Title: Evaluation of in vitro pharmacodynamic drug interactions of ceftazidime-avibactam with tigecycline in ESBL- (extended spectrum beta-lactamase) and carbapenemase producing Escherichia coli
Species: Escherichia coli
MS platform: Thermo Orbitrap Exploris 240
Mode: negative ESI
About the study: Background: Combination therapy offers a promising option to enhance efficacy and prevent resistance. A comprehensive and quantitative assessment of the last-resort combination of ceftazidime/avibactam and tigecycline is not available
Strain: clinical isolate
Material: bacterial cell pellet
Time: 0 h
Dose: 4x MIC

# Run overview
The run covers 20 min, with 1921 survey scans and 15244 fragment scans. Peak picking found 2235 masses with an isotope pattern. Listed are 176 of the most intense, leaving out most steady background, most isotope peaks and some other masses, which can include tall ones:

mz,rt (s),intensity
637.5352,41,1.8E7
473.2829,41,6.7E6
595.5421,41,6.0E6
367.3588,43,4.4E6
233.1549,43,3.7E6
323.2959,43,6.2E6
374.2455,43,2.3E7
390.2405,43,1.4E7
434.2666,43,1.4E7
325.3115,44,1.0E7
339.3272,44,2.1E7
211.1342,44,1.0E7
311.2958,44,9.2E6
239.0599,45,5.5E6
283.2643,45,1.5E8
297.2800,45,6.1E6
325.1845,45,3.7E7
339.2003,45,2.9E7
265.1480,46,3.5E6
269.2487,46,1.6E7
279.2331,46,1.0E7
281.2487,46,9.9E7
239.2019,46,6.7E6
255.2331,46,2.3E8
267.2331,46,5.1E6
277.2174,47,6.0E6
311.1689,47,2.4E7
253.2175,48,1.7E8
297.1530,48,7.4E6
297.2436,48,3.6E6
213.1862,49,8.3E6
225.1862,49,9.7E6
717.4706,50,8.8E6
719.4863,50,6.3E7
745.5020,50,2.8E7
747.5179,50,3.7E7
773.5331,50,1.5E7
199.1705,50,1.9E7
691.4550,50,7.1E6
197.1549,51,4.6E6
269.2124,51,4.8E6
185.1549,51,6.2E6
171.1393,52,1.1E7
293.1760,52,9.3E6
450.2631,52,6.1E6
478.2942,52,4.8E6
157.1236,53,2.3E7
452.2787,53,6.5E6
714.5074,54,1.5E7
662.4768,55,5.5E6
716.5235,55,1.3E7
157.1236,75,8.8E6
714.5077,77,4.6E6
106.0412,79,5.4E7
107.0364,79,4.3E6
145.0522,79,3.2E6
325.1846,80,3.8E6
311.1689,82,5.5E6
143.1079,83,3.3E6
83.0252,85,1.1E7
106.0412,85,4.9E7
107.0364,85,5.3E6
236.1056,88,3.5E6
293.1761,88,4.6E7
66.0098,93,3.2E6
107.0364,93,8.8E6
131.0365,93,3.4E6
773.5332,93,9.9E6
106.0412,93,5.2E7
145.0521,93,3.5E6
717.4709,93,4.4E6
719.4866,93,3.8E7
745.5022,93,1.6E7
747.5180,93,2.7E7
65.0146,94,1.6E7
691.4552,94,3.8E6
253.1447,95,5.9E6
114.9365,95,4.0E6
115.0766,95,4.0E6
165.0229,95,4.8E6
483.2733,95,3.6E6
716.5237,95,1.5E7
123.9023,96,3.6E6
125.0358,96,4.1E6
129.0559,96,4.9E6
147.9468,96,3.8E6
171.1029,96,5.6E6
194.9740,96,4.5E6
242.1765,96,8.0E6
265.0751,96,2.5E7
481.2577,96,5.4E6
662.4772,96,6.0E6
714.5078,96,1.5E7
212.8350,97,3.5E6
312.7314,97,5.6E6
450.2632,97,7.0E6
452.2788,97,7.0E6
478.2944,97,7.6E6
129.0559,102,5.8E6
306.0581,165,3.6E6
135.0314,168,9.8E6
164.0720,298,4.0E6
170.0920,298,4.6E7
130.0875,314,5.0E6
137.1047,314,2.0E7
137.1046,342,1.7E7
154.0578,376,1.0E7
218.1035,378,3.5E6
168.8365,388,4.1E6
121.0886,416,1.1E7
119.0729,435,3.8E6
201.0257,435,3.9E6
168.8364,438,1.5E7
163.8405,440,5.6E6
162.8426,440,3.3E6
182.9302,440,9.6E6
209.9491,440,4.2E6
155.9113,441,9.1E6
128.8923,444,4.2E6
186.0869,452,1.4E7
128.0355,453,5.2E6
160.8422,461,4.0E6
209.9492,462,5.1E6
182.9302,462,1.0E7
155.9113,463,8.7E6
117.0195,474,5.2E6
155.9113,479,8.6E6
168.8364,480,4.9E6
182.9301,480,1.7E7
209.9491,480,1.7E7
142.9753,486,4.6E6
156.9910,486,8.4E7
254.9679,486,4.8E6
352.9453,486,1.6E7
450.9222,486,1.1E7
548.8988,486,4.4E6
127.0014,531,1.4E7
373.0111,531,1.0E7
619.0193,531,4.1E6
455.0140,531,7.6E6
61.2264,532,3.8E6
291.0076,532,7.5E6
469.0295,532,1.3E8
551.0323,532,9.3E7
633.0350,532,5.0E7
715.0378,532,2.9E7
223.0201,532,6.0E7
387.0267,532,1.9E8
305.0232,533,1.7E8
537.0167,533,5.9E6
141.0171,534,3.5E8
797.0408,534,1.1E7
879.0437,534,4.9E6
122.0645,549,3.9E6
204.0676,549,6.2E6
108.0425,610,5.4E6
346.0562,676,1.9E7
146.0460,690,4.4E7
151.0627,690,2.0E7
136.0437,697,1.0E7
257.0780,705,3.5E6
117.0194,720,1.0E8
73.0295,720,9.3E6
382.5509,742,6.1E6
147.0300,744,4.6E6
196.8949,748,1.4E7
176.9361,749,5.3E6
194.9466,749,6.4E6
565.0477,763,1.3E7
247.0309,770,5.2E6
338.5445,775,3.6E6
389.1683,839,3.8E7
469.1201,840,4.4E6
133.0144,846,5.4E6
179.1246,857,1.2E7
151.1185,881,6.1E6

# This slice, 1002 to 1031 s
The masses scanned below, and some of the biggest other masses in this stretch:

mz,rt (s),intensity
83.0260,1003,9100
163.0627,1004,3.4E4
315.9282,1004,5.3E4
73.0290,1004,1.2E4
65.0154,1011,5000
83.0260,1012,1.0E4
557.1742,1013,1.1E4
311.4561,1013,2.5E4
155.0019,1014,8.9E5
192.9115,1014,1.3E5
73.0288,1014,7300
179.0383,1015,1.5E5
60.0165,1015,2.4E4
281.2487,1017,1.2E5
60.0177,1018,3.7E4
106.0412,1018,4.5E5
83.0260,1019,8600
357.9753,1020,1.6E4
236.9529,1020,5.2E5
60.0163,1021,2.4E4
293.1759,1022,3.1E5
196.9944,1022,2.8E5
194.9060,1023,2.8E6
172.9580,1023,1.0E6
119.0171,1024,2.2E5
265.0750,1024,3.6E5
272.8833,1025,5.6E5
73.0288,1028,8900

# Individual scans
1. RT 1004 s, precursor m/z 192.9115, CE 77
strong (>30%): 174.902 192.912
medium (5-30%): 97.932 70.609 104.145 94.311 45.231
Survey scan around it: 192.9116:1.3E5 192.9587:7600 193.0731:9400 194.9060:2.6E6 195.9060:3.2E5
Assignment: Likely inorganic or metal-containing ion. A better scan would help confirm this.

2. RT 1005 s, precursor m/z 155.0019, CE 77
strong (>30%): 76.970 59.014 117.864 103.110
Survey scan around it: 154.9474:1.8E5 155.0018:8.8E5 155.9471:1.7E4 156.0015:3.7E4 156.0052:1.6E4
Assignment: Best ion formula, uncertain: C3H7O5S-.
Peak formulas, by exact mass: 59.014 = C2H3O2- (CH4O3S lost); 76.970 = CHO2S- (C2H6O3 lost)

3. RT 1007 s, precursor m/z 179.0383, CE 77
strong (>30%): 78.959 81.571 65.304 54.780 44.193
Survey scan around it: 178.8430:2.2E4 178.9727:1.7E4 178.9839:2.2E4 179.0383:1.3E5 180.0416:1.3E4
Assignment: Likely inorganic or metal-containing ion. A better scan would help confirm this.

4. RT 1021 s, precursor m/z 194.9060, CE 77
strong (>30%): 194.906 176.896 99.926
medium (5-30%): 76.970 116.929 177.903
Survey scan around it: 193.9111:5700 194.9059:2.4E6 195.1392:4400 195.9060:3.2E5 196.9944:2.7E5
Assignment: Likely inorganic or metal-containing ion.

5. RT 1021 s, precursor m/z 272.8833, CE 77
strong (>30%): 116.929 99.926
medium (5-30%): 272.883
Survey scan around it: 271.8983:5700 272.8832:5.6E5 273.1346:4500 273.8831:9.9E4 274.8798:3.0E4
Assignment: Likely inorganic or metal-containing ion. A better scan would help confirm this.

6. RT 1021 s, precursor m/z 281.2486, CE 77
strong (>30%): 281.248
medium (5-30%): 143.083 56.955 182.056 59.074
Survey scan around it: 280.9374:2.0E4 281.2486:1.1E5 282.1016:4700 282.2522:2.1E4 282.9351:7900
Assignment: Best ion formula, uncertain: C18H33O2-.

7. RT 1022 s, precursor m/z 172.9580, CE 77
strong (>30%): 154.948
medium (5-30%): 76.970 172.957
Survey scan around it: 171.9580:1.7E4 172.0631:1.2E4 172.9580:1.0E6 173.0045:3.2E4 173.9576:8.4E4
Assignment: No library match. Ranked ion formulas (unconfirmed): C5H2ClN2OS- 0.42. Precursor loses H2O to 154.948.

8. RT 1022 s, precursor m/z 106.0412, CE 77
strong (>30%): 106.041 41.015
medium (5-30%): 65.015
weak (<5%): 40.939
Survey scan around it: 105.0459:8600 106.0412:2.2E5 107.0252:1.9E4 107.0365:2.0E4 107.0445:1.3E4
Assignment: Ion C5H4N3-, likely [M-H]- of C5H5N3; structure open.
Peak formulas, by exact mass: 65.015 = C3HN2- (C2H3N lost); 106.041 = C5H4N3- precursor

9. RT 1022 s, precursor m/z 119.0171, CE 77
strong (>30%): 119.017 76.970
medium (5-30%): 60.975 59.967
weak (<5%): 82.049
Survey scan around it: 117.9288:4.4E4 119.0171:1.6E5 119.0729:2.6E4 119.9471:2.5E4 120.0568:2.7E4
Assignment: Best ion formula, uncertain: C4H7O2S-.
Peak formulas, by exact mass: 60.975 = CHOS- (C3H6O lost); 76.970 = CHO2S- (C3H6 lost); 119.017 = C4H7O2S- precursor

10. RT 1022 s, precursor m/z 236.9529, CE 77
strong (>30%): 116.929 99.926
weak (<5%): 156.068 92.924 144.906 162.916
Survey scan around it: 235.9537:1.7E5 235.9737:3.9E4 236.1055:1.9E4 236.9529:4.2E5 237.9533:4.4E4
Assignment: Likely metal adduct ion.

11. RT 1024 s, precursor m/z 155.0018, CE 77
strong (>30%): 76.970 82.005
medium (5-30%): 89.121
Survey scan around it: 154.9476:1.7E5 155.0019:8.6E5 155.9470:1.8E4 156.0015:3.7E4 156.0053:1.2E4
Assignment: Best ion formula, uncertain: C3H7O5S-. A better scan would help confirm this.
Peak formulas, by exact mass: 76.970 = CHO2S- (C2H6O3 lost)

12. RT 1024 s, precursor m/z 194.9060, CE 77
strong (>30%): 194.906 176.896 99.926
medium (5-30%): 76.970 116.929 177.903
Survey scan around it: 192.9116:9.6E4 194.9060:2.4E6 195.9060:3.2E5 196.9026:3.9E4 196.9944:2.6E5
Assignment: Likely inorganic or metal-containing ion.

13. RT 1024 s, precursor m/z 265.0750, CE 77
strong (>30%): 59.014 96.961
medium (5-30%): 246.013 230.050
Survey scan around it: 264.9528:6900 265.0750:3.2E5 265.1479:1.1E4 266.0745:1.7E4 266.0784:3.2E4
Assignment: Best ion formula, uncertain: C10H17O6S-. A better scan would help confirm this.
Peak formulas, by exact mass: 59.014 = C2H3O2-; 96.961 = HO4S-

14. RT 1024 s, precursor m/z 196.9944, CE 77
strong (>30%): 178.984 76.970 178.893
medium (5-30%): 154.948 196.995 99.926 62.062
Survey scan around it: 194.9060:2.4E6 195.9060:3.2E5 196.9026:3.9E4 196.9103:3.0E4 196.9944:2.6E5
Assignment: Likely inorganic or metal-containing ion.

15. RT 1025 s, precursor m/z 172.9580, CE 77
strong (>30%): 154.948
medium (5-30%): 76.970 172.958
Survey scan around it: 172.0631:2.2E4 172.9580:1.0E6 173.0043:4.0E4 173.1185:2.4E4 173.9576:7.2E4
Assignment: Likely inorganic or metal-containing ion.

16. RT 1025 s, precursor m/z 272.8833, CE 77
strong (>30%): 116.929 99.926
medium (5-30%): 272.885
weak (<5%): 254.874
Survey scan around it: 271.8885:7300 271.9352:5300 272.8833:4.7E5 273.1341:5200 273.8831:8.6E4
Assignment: Likely inorganic or metal-containing ion. A better scan would help confirm this.

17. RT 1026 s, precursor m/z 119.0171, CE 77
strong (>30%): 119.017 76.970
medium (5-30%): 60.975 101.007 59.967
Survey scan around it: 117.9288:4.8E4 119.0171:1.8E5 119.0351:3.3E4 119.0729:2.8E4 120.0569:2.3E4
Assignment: Best ion formula, uncertain: C4H7O2S-. Likely class: Sulfonyls.
Peak formulas, by exact mass: 60.975 = CHOS- (C3H6O lost); 76.970 = CHO2S- (C3H6 lost); 101.007 = C4H5OS- (H2O lost); 119.017 = C4H7O2S- precursor

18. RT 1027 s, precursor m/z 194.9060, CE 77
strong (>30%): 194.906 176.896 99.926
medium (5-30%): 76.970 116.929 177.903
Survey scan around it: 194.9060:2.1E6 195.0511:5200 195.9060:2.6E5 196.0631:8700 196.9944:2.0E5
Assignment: Likely inorganic or metal-containing ion.

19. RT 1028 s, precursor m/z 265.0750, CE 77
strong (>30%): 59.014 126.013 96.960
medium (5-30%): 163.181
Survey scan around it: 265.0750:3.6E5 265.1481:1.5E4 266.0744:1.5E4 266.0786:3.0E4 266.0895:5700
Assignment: The ion is C10H17O6S-. A better scan would help confirm this.
Peak formulas, by exact mass: 59.014 = C2H3O2-; 96.960 = HO4S-

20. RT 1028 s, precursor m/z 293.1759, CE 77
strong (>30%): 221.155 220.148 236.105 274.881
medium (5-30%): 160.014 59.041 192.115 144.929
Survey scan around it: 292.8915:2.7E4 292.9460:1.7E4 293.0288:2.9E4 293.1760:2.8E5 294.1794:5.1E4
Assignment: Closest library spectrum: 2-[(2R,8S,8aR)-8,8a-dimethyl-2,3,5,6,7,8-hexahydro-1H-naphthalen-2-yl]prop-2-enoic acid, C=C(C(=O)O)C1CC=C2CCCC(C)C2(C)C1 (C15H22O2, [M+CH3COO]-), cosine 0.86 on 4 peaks; too weak to name it. Ranked ion formulas (unconfirmed): C17H25O4- 0.86.

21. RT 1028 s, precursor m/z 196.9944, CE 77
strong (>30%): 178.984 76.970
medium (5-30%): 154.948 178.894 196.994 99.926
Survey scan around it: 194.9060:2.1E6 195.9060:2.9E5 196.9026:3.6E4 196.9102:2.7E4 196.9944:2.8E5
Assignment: Likely inorganic or metal-containing ion.

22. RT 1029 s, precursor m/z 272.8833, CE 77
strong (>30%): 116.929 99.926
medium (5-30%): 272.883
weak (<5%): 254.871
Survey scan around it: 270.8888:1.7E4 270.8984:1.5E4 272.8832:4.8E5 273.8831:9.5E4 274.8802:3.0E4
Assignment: Likely inorganic or metal-containing ion. A better scan would help confirm this.

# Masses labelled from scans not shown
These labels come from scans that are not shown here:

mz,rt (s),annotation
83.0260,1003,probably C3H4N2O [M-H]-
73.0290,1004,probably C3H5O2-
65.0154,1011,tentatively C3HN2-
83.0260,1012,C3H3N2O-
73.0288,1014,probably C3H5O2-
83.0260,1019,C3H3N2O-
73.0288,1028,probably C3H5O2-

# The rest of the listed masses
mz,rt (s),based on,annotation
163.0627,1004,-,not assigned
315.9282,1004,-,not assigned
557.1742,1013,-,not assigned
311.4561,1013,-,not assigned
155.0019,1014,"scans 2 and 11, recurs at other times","tentatively C3H7O5S- (perhaps background, or a peak's tail)"
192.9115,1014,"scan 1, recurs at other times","probably an inorganic or metal-containing ion (perhaps background, or a peak's tail)"
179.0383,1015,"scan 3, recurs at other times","probably an inorganic or metal-containing ion (perhaps background, or a peak's tail)"
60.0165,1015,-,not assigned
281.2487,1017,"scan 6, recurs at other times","tentatively C18H33O2- (perhaps background, or a peak's tail)"
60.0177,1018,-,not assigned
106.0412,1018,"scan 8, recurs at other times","probably C5H5N3 [M-H]- (perhaps background, or a peak's tail)"
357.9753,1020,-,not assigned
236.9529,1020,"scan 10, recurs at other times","probably a metal adduct ion (perhaps background, or a peak's tail)"
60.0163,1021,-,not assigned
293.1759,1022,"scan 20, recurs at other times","not assigned (perhaps background, or a peak's tail)"
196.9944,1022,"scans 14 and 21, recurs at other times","probably an inorganic or metal-containing ion (perhaps background, or a peak's tail)"
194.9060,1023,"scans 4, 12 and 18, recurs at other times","probably an inorganic or metal-containing ion (perhaps background, or a peak's tail)"
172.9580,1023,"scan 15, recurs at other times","probably an inorganic or metal-containing ion (perhaps background, or a peak's tail)"
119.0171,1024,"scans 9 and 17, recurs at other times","tentatively C4H7O2S- (perhaps background, or a peak's tail)"
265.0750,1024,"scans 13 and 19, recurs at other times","tentatively C10H17O6S- (perhaps background, or a peak's tail)"
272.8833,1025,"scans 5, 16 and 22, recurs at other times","probably an inorganic or metal-containing ion (perhaps background, or a peak's tail)"